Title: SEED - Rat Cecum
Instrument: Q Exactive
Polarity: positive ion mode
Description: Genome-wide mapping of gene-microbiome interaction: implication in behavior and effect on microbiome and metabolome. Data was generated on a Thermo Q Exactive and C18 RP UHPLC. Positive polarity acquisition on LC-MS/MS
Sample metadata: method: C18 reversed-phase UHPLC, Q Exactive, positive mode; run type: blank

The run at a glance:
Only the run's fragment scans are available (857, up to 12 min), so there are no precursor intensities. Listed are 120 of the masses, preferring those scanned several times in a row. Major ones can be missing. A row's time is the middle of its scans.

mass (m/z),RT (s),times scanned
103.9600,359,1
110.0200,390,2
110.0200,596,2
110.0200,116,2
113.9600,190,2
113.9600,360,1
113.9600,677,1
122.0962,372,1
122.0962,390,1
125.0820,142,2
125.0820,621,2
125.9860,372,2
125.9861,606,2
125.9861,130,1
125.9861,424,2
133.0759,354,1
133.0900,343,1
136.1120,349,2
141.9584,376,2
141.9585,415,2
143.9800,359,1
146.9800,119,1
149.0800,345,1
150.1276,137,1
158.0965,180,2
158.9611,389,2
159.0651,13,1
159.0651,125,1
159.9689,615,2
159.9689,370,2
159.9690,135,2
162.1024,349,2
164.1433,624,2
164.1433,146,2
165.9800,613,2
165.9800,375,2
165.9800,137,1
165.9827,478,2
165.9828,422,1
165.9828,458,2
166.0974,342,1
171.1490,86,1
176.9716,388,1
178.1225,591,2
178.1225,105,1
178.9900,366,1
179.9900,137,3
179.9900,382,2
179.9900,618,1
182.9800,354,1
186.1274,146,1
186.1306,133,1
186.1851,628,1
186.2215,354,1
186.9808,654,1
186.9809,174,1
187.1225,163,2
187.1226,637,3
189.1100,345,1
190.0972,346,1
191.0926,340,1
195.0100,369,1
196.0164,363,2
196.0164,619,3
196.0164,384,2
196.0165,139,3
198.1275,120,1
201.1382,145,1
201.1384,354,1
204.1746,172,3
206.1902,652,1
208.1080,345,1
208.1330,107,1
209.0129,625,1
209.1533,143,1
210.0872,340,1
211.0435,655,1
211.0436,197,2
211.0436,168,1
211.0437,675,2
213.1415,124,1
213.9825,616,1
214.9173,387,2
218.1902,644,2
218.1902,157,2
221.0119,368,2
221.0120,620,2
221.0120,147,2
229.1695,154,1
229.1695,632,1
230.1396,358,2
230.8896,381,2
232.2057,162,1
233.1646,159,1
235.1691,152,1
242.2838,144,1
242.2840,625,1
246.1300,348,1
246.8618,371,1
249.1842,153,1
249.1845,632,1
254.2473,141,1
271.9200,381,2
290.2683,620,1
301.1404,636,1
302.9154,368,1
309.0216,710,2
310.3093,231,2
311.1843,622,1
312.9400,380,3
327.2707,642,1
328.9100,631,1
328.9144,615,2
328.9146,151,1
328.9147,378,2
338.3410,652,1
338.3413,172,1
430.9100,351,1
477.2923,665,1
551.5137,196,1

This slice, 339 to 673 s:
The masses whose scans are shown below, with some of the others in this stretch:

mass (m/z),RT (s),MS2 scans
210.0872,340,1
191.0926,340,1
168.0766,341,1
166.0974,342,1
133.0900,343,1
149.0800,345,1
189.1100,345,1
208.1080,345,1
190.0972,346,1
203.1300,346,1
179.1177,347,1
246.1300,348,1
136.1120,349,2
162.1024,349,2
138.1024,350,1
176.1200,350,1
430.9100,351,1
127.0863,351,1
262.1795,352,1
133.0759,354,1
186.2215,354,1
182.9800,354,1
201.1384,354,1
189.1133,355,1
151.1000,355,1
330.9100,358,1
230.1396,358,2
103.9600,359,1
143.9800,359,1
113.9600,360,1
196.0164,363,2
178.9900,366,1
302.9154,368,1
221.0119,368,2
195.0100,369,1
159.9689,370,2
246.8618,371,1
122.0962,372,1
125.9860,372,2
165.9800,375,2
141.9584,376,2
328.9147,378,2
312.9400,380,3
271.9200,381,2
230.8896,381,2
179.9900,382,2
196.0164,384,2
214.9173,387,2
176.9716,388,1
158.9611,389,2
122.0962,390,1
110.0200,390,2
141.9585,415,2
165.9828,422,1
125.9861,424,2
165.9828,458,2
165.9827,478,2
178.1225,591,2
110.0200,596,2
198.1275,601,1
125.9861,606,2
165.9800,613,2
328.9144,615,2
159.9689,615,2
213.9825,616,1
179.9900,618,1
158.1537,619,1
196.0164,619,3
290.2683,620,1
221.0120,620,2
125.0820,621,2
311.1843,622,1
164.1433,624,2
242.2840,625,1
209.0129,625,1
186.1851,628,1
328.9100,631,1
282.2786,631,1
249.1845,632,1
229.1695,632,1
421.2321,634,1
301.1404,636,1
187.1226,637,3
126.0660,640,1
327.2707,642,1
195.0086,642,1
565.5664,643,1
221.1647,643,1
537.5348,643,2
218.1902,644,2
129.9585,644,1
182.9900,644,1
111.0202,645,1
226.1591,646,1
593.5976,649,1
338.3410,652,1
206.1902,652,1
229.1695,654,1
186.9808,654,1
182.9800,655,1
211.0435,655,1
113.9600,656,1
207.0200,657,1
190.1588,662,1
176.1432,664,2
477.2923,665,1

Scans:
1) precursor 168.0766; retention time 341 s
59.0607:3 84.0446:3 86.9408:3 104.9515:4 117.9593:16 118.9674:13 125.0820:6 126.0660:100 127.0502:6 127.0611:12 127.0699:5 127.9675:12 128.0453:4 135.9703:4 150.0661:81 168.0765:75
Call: C7H10N3O2+; most likely C7H9N3O2 as [M+H]+. No structure assigned.
Peak formulas, by exact mass:
m/z 168.0765 C7H10N3O2+ precursor
m/z 150.0661 C7H8N3O+ (loss of H2O)
m/z 128.0453 C4H6N3O2+ (loss of C3H4)
m/z 127.0502 C5H7N2O2+ (loss of C2H3N)
m/z 126.0660 C5H8N3O+ (loss of C2H2O)

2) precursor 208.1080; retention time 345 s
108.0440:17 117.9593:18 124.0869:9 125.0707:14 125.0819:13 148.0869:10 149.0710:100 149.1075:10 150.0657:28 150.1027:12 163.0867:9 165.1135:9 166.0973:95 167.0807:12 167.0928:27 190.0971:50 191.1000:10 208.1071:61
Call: C10H14N3O2+; most likely C10H13N3O2 as [M+H]+. No structure assigned.
Peak formulas, by exact mass:
m/z 208.1071 C10H14N3O2+ precursor
m/z 190.0971 C10H12N3O+ (loss of H2O)
m/z 167.0807 C8H11N2O2+ (loss of C2H3N)
m/z 166.0973 C8H12N3O+ (loss of C2H2O)
m/z 163.0867 C9H11N2O+ (loss of CH3NO)
m/z 150.1027 C8H12N3+ (loss of C2H2O2)
m/z 150.0657 C7H8N3O+ (loss of C3H6O)
m/z 149.1075 C9H13N2+ (loss of CHNO2)
m/z 149.0710 C8H9N2O+ (loss of C2H5NO)
m/z 148.0869 C8H10N3+ (loss of C2H4O2)
m/z 125.0707 C6H9N2O+ (loss of C4H5NO)
m/z 124.0869 C6H10N3+ (loss of C4H4O2)
m/z 108.0440 C6H6NO+

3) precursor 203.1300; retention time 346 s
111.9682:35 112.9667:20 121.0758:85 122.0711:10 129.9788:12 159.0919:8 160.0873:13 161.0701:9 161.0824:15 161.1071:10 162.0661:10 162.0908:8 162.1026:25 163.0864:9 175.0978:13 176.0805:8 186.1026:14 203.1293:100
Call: Tentative composition C11H15N4+. This scan alone may not settle the call.
Peak formulas, by exact mass:
m/z 203.1293 C11H15N4+ precursor
m/z 186.1026 C11H12N3+ (loss of NH3)
m/z 175.0978 C9H11N4+ (loss of C2H4)
m/z 162.1026 C9H12N3+ (loss of C2H3N)
m/z 161.1071 C10H13N2+ (loss of CH2N2)
m/z 161.0824 C8H9N4+ (loss of C3H6)
m/z 160.0873 C9H10N3+ (loss of C2H5N)
m/z 159.0919 C10H11N2+ (loss of CH4N2)
m/z 122.0711 C6H8N3+ (loss of C5H7N)
m/z 121.0758 C7H9N2+ (loss of C4H6N2)

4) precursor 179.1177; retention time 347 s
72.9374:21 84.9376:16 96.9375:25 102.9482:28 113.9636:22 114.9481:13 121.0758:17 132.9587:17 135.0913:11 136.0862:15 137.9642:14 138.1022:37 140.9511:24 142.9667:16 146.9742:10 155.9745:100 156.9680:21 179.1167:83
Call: No confident formula. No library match.

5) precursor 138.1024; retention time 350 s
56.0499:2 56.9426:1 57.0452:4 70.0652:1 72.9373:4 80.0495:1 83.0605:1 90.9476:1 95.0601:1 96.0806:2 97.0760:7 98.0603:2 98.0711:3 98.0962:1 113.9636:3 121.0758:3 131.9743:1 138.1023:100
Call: The ion is C7H12N3+.
Peak formulas, by exact mass:
m/z 138.1023 C7H12N3+ precursor
m/z 121.0758 C7H9N2+ (loss of NH3)
m/z 98.0962 C6H12N+ (loss of CN2)
m/z 98.0711 C4H8N3+ (loss of C3H4)
m/z 97.0760 C5H9N2+ (loss of C2H3N)
m/z 96.0806 C6H10N+ (loss of CH2N2)
m/z 95.0601 C5H7N2+ (loss of C2H5N)
m/z 83.0605 C4H7N2+ (loss of C3H5N)
m/z 80.0495 C5H6N+ (loss of C2H6N2)
m/z 70.0652 C4H8N+ (loss of C3H4N2)
m/z 57.0452 C2H5N2+ (loss of C5H7N)
m/z 56.0499 C3H6N+ (loss of C4H6N2)

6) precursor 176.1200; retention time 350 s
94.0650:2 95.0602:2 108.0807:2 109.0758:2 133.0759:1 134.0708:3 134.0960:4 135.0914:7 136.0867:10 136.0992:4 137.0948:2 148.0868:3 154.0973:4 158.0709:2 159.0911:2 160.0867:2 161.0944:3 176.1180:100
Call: The ion is C10H14N3+.
Peak formulas, by exact mass:
m/z 176.1180 C10H14N3+ precursor
m/z 161.0944 C9H11N3+•
m/z 160.0867 C9H10N3+ (loss of CH4)
m/z 159.0911 C10H11N2+ (loss of NH3)
m/z 148.0868 C8H10N3+ (loss of C2H4)
m/z 136.0992 C8H12N2+•
m/z 136.0867 C7H10N3+ (loss of C3H4)
m/z 135.0914 C8H11N2+ (loss of C2H3N)
m/z 134.0960 C9H12N+ (loss of CH2N2)
m/z 134.0708 C7H8N3+ (loss of C3H6)
m/z 133.0759 C8H9N2+ (loss of C2H5N)
m/z 109.0758 C6H9N2+ (loss of C4H5N)
m/z 108.0807 C7H10N+ (loss of C3H4N2)
m/z 95.0602 C5H7N2+ (loss of C5H7N)
m/z 94.0650 C6H8N+ (loss of C4H6N2)

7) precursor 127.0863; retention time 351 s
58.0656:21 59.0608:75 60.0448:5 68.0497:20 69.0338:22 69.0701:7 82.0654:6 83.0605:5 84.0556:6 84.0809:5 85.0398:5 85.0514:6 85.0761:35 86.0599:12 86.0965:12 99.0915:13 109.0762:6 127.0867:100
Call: The ion is C6H11N2O+.
Peak formulas, by exact mass:
m/z 127.0867 C6H11N2O+ precursor
m/z 109.0762 C6H9N2+ (loss of H2O)
m/z 99.0915 C5H11N2+ (loss of CO)
m/z 86.0599 C4H8NO+ (loss of C2H3N)
m/z 85.0761 C4H9N2+ (loss of C2H2O)
m/z 85.0398 C3H5N2O+ (loss of C3H6)
m/z 84.0809 C5H10N+ (loss of HNCO)
m/z 83.0605 C4H7N2+ (loss of C2H4O)
m/z 82.0654 C5H8N+ (loss of CH3NO)
m/z 69.0701 C5H9+ (loss of CH2N2O)
m/z 69.0338 C4H5O+ (loss of C2H6N2)
m/z 68.0497 C4H6N+ (loss of C2H5NO)
m/z 60.0448 C2H6NO+ (loss of C4H5N)
m/z 59.0608 C2H7N2+ (loss of C4H4O)
m/z 58.0656 C3H8N+ (loss of C3H3NO)

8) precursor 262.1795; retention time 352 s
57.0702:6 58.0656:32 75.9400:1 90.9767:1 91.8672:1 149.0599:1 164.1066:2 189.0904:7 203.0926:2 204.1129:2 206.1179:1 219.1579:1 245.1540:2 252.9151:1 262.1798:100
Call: The ion is C16H24NO2+.
Peak formulas, by exact mass:
m/z 262.1798 C16H24NO2+ precursor
m/z 245.1540 C16H21O2+ (loss of NH3)
m/z 189.0904 C12H13O2+ (loss of C4H11N)
m/z 164.1066 C10H14NO+ (loss of C6H10O)
m/z 149.0599 C9H9O2+
m/z 58.0656 C3H8N+
m/z 57.0702 C4H9+

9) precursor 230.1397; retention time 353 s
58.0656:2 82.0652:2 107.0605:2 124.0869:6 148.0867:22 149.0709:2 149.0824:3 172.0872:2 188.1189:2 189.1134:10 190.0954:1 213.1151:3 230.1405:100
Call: The ion is C12H16N5+. Class: Diazines.
Peak formulas, by exact mass:
m/z 230.1405 C12H16N5+ precursor
m/z 189.1134 C10H13N4+ (loss of C2H3N)
m/z 188.1189 C11H14N3+ (loss of CH2N2)
m/z 172.0872 C10H10N3+ (loss of C2H6N2)
m/z 149.0824 C7H9N4+ (loss of C5H7N)
m/z 148.0867 C8H10N3+ (loss of C4H6N2)
m/z 124.0869 C6H10N3+
m/z 107.0605 C6H7N2+
m/z 82.0652 C5H8N+
m/z 58.0656 C3H8N+

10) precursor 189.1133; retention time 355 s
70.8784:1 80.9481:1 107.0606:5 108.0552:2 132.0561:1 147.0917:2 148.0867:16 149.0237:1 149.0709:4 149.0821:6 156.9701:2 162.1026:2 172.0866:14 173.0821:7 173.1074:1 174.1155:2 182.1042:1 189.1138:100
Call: The ion is C10H13N4+. Possibly formed in the source.
Peak formulas, by exact mass:
m/z 189.1138 C10H13N4+ precursor
m/z 173.0821 C9H9N4+ (loss of CH4)
m/z 172.0866 C10H10N3+ (loss of NH3)
m/z 162.1026 C9H12N3+ (loss of HCN)
m/z 149.0821 C7H9N4+ (loss of C3H4)
m/z 148.0867 C8H10N3+ (loss of C2H3N)
m/z 147.0917 C9H11N2+ (loss of CH2N2)
m/z 132.0561 C7H6N3+ (loss of C3H7N)
m/z 108.0552 C5H6N3+ (loss of C5H7N)
m/z 107.0606 C6H7N2+ (loss of C4H6N2)

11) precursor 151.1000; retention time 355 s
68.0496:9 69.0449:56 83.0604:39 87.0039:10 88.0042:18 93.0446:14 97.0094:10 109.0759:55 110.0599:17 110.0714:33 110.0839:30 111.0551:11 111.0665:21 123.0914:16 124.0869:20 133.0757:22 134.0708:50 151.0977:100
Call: The ion is C7H11N4+.
Peak formulas, by exact mass:
m/z 151.0977 C7H11N4+ precursor
m/z 134.0708 C7H8N3+ (loss of NH3)
m/z 124.0869 C6H10N3+ (loss of HCN)
m/z 111.0665 C4H7N4+ (loss of C3H4)
m/z 110.0714 C5H8N3+ (loss of C2H3N)
m/z 109.0759 C6H9N2+ (loss of CH2N2)
m/z 93.0446 C5H5N2+ (loss of C2H6N2)
m/z 83.0604 C4H7N2+ (loss of C3H4N2)
m/z 69.0449 C3H5N2+ (loss of C4H6N2)
m/z 68.0496 C4H6N+ (loss of C3H5N3)

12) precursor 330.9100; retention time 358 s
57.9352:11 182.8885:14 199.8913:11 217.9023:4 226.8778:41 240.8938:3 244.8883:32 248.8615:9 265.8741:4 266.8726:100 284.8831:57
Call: Reads as inorganic or metal-containing ion.

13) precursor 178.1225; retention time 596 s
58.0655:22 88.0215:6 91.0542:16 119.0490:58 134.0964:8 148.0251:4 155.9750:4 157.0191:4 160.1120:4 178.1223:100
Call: The ion is C11H16NO+.
Peak formulas, by exact mass:
m/z 178.1223 C11H16NO+ precursor
m/z 160.1120 C11H14N+ (loss of H2O)
m/z 134.0964 C9H12N+ (loss of C2H4O)
m/z 119.0490 C8H7O+ (loss of C3H9N)
m/z 91.0542 C7H7+ (loss of C4H9NO)
m/z 58.0655 C3H8N+
Structure candidates for C11H16NO [M]+, most likely first:
(3-formylphenyl)methyl-trimethylazanium, C[N+](C)(C)Cc1cccc(C=O)c1, p=0.17
(2-formylphenyl)methyl-trimethylazanium, C[N+](C)(C)Cc1ccccc1C=O, p=0.17
trimethyl(phenacyl)azanium, C[N+](C)(C)CC(=O)c1ccccc1, p=0.16
(4-formylphenyl)methyl-trimethylazanium, C[N+](C)(C)Cc1ccc(C=O)cc1, p=0.04
other, p=0.46

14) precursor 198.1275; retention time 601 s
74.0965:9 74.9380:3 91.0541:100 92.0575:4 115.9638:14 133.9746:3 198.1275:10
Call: The ion is C14H16N+. Class: Benzene and substituted derivatives.
Peak formulas, by exact mass:
m/z 198.1275 C14H16N+ precursor
m/z 91.0541 C7H7+

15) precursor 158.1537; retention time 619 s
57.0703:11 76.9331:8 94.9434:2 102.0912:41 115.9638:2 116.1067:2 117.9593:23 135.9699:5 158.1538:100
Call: C9H20NO+; most likely C9H19NO as [M+H]+. No structure assigned.
Peak formulas, by exact mass:
m/z 158.1538 C9H20NO+ precursor
m/z 102.0912 C5H12NO+ (loss of C4H8)
m/z 57.0703 C4H9+

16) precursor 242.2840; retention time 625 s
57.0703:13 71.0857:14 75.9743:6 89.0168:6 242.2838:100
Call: The ion is C16H36N+. Class: Organonitrogen compounds.
Peak formulas, by exact mass:
m/z 242.2838 C16H36N+ precursor
m/z 71.0857 C5H11+
m/z 57.0703 C4H9+

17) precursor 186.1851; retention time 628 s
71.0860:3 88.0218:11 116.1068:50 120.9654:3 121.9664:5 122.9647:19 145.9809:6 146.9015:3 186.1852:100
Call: C11H24NO+; most likely C11H23NO as [M+H]+. No structure assigned.
Peak formulas, by exact mass:
m/z 186.1852 C11H24NO+ precursor
m/z 116.1068 C6H14NO+ (loss of C5H10)
m/z 71.0860 C5H11+
Structure candidates for C11H23NO [M+H]+, most likely first:
CCC(C)CNC(=O)C(C)C(C)C (in silico), p=0.10
N-[(2S)-2-methylbutyl]hexanamide, CCCCCC(=O)NCC(C)CC, p=0.06
3-methyl-N-(2-methylbutyl)pentanamide, CCC(C)CNC(=O)CC(C)CC, p=0.06
N-pentylhexanamide, CCCCCNC(=O)CCCCC, p=0.04
other, p=0.74

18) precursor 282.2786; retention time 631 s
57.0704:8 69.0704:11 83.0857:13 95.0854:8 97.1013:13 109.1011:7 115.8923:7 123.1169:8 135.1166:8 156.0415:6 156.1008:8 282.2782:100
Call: The ion is C18H36NO+. Class: Fatty Acyls.
Peak formulas, by exact mass:
m/z 282.2782 C18H36NO+ precursor
m/z 135.1166 C10H15+
m/z 123.1169 C9H15+
m/z 109.1011 C8H13+
m/z 97.1013 C7H13+
m/z 95.0854 C7H11+
m/z 83.0857 C6H11+
m/z 69.0704 C5H9+
m/z 57.0704 C4H9+

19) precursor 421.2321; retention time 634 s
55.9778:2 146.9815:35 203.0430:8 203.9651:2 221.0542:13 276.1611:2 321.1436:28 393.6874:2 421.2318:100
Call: C18H39NaO7P+; most likely C18H39O7P as [M+Na]+. No structure assigned. Class: Organic phosphoric acids and derivatives.
Peak formulas, by exact mass:
m/z 421.2318 C18H39NaO7P+ precursor
m/z 321.1436 C12H27NaO6P+
m/z 221.0542 C6H15NaO5P+
m/z 146.9815 C2H5NaO4P+
Structure candidates for C18H39O7P [M+Na]+, most likely first:
Tri(butoxyethyl)phosphate, CCCCOCCOP(=O)(OCCOCCCC)OCCOCCCC, p=0.10
other, p=0.90

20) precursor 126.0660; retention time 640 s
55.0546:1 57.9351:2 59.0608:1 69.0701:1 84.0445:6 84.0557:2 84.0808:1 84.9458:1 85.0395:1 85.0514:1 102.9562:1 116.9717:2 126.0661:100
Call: C5H8N3O+; most likely C5H7N3O as [M+H]+. No structure assigned.
Peak formulas, by exact mass:
m/z 126.0661 C5H8N3O+ precursor
m/z 85.0395 C3H5N2O+ (loss of C2H3N)
m/z 84.0557 C3H6N3+ (loss of C2H2O)
m/z 84.0445 C4H6NO+ (loss of CH2N2)
m/z 59.0608 C2H7N2+ (loss of C3HNO)
m/z 55.0546 C4H7+ (loss of CHN3O)
Structure candidates for C5H7N3O [M+H]+, most likely first:
2-amino-4-hydroxy-6-methylpyrimidine, Cc1cc(O)nc(N)n1, p=0.30
other, p=0.70

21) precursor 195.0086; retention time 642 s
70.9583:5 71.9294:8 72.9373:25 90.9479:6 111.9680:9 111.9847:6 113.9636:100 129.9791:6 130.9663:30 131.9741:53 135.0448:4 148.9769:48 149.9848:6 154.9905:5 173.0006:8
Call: Reads as inorganic or metal-containing ion.

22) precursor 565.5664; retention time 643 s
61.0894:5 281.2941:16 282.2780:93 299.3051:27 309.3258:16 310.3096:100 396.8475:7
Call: [M+H]+ of C36H72N2O2; a weak lead is N-[2-(hexadecanoylamino)ethyl]octadecanamide, CCCCCCCCCCCCCCCCCC(=O)NCCNC(=O)CCCCCCCCCCCCCCC or something close to it. Class: Fatty Acyls.
Peak formulas, by exact mass:
m/z 310.3096 C20H40NO+
m/z 309.3258 C20H41N2+
m/z 299.3051 C18H39N2O+
m/z 282.2780 C18H36NO+
m/z 281.2941 C18H37N2+
Structure candidates for C36H72N2O2 [M+H]+, most likely first:
N-[2-(hexadecanoylamino)ethyl]octadecanamide, CCCCCCCCCCCCCCCCCC(=O)NCCNC(=O)CCCCCCCCCCCCCCC, p=0.42
other, p=0.58

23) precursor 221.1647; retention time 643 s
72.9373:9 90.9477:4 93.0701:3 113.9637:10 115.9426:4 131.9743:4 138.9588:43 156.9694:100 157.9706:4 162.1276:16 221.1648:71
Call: Reads as inorganic or metal-containing ion.

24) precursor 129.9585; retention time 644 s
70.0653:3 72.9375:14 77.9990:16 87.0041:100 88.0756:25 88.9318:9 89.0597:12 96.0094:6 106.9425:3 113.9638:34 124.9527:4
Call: No confident formula. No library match.

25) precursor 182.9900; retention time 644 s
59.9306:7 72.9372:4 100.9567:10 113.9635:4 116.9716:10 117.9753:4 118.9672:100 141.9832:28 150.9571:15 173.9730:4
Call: Reads as inorganic or metal-containing ion.

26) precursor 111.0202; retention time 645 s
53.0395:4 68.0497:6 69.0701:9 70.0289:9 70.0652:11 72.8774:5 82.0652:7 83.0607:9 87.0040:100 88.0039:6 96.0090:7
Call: No confident formula. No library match.

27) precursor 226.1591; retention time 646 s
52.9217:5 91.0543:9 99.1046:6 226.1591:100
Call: The ion is C16H20N+.
Peak formulas, by exact mass:
m/z 226.1591 C16H20N+ precursor
m/z 91.0543 C7H7+

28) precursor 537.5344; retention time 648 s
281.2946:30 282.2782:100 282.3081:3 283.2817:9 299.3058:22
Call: [M+H]+ of C34H68N2O2; a weak lead is N-[2-(hexadecanoylamino)ethyl]hexadecanamide, CCCCCCCCCCCCCCCC(=O)NCCNC(=O)CCCCCCCCCCCCCCC or something close to it. Class: Fatty Acyls.
Peak formulas, by exact mass:
m/z 299.3058 C18H39N2O+
m/z 282.2782 C18H36NO+
m/z 281.2946 C18H37N2+
Structure candidates for C34H68N2O2 [M+H]+, most likely first:
N-[2-(hexadecanoylamino)ethyl]hexadecanamide, CCCCCCCCCCCCCCCC(=O)NCCNC(=O)CCCCCCCCCCCCCCC, p=0.39
other, p=0.61

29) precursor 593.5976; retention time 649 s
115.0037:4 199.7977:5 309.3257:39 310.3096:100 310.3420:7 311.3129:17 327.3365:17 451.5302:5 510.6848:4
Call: [M+H]+ of C38H76N2O2; a weak lead is CCCCCCCCCCCCCCCCCC(=O)NCCNC(=O)CCCCCCCCCCCCCCCCC or something close to it. Class: Fatty Acyls.
Peak formulas, by exact mass:
m/z 327.3365 C20H43N2O+
m/z 310.3096 C20H40NO+
m/z 309.3257 C20H41N2+
Structure candidates for C38H76N2O2 [M+H]+, most likely first:
CCCCCCCCCCCCCCCCCC(=O)NCCNC(=O)CCCCCCCCCCCCCCCCC, p=0.44
other, p=0.56

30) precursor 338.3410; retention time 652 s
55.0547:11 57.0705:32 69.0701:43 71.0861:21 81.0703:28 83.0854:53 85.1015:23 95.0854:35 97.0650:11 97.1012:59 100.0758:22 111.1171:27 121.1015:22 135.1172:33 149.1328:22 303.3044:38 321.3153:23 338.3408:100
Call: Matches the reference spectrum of FA 22:1 amide: C22H43NO, ion [M+H]+. Belongs to fatty acid amide.
Peak formulas, by exact mass:
m/z 338.3408 C22H44NO+ precursor
m/z 321.3153 C22H41O+ (loss of NH3)
m/z 303.3044 C22H39+ (loss of H2O + NH3)
m/z 149.1328 C11H17+
m/z 135.1172 C10H15+
m/z 121.1015 C9H13+
m/z 111.1171 C8H15+
m/z 100.0758 C5H10NO+
m/z 97.1012 C7H13+
m/z 97.0650 C6H9O+
m/z 95.0854 C7H11+
m/z 85.1015 C6H13+
m/z 83.0854 C6H11+
m/z 81.0703 C6H9+
m/z 71.0861 C5H11+
m/z 69.0701 C5H9+
m/z 57.0705 C4H9+
m/z 55.0547 C4H7+

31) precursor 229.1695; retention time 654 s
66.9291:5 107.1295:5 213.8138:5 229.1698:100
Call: Tentative composition C15H21N2+. This scan alone may not settle the call.

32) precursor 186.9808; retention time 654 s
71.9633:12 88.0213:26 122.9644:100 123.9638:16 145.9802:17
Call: Reads as inorganic or metal-containing ion.

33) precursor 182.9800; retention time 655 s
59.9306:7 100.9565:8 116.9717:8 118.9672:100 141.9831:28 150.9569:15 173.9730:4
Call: Reads as inorganic or metal-containing ion.

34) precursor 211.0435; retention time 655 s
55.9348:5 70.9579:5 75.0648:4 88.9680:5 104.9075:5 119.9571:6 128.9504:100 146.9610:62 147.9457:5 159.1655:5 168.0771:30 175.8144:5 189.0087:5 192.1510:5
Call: Reads as inorganic or metal-containing ion.

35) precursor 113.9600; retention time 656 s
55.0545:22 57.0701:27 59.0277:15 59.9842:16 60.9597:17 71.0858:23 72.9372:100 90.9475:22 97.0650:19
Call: Reads as inorganic or metal-containing ion. This scan alone may not settle the call.

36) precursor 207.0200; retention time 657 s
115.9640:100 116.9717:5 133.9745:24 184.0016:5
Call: Reads as inorganic or metal-containing ion. This scan alone may not settle the call.

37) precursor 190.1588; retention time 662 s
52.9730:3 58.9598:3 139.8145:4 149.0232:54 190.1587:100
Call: Tentative composition C13H20N+.

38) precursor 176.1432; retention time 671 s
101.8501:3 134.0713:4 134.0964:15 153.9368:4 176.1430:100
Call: The ion is C12H18N+.
Peak formulas, by exact mass:
m/z 176.1430 C12H18N+ precursor
m/z 134.0964 C9H12N+ (loss of C3H6)

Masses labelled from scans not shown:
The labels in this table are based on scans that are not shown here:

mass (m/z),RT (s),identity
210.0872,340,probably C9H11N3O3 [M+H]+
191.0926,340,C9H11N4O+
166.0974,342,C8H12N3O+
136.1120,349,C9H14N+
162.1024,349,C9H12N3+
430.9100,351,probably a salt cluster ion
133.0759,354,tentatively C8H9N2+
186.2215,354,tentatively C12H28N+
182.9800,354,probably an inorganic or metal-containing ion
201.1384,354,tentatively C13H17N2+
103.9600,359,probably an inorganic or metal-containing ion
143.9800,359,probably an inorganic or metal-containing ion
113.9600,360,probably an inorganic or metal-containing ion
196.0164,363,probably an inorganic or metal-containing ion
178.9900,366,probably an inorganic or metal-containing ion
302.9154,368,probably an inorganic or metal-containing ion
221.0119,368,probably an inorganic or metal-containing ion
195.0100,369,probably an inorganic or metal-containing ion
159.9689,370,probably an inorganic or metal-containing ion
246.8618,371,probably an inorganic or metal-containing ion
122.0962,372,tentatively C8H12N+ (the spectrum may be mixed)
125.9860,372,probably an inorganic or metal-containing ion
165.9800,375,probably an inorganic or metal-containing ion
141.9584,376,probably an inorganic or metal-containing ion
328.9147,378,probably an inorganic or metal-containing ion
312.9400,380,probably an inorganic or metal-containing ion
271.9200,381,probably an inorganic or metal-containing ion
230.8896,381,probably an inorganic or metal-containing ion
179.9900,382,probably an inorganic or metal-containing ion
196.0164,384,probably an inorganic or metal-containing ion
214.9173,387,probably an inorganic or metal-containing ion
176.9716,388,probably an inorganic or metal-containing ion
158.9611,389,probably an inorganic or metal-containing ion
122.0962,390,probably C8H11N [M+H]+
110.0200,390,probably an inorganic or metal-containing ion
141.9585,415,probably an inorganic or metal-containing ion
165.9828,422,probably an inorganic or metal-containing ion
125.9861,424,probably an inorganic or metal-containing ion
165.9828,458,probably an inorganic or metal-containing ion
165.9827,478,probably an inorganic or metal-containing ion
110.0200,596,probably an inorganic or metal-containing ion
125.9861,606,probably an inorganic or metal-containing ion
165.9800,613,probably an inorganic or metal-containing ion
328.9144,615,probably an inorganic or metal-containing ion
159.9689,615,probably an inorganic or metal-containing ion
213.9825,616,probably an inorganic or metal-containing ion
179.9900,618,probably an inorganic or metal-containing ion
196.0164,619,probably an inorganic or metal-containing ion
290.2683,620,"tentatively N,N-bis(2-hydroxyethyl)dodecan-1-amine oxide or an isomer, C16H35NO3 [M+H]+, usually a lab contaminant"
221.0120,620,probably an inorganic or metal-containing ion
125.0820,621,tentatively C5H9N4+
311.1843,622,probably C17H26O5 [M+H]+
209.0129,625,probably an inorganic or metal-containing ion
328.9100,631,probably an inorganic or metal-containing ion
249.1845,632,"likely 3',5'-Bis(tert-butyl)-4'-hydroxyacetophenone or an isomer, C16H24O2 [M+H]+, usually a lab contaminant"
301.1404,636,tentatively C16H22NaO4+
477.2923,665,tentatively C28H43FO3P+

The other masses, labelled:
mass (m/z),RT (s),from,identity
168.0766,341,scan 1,probably C7H9N3O2 [M+H]+
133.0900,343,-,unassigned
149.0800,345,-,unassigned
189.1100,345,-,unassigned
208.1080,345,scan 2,probably C10H13N3O2 [M+H]+
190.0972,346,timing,probably [M+H-H2O]+ of the molecule that gives 208.1080 (C10H13N3O2)
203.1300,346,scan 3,tentatively C11H15N4+
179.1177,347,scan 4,unassigned
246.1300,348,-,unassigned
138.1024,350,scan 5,C7H12N3+
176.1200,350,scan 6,C10H14N3+
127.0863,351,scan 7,C6H11N2O+
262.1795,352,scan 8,C16H24NO2+
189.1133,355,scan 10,C10H13N4+
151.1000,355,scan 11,C7H11N4+
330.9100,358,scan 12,probably an inorganic or metal-containing ion
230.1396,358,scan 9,C12H16N5+
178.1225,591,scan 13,C11H16NO+
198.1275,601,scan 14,C14H16N+
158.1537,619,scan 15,probably C9H19NO [M+H]+
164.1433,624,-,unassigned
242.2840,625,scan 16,C16H36N+
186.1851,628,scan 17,probably C11H23NO [M+H]+
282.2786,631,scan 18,C18H36NO+
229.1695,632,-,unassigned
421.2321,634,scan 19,probably C18H39O7P [M+Na]+
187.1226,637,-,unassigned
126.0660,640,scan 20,probably C5H7N3O [M+H]+
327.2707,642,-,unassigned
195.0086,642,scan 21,probably an inorganic or metal-containing ion
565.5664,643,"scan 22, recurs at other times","tentatively N-[2-(hexadecanoylamino)ethyl]octadecanamide or an isomer, C36H72N2O2 [M+H]+, usually a lab contaminant (perhaps background, or a peak's tail)"
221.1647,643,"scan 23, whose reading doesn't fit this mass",unassigned
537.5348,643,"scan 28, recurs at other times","tentatively N-[2-(hexadecanoylamino)ethyl]hexadecanamide or an isomer, C34H68N2O2 [M+H]+, usually a lab contaminant (perhaps background, or a peak's tail)"
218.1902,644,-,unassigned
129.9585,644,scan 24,unassigned
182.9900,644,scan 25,probably an inorganic or metal-containing ion
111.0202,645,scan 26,unassigned
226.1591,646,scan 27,C16H20N+
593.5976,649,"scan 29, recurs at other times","tentatively CCCCCCCCCCCCCCCCCC(=O)NCCNC(=O)CCCCCCCCCCCCCCCCC or an isomer, C38H76N2O2 [M+H]+, usually a lab contaminant (perhaps background, or a peak's tail)"
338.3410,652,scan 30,"putatively FA 22:1 amide, C22H43NO [M+H]+, usually a lab contaminant"
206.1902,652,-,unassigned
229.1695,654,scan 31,tentatively C15H21N2+
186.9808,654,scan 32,probably an inorganic or metal-containing ion
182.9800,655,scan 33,probably an inorganic or metal-containing ion
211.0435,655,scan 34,probably an inorganic or metal-containing ion
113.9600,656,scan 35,probably an inorganic or metal-containing ion
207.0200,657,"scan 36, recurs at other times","probably an inorganic or metal-containing ion (perhaps background, or a peak's tail)"
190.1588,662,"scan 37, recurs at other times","tentatively C13H20N+ (perhaps background, or a peak's tail)"
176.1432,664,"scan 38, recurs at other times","C12H18N+ (perhaps background, or a peak's tail)"

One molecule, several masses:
- At 345 s, 2 masses probably come from one molecule, C10H13N3O2: 208.1080 [M+H]+ and 190.0972 [M+H-H2O]+.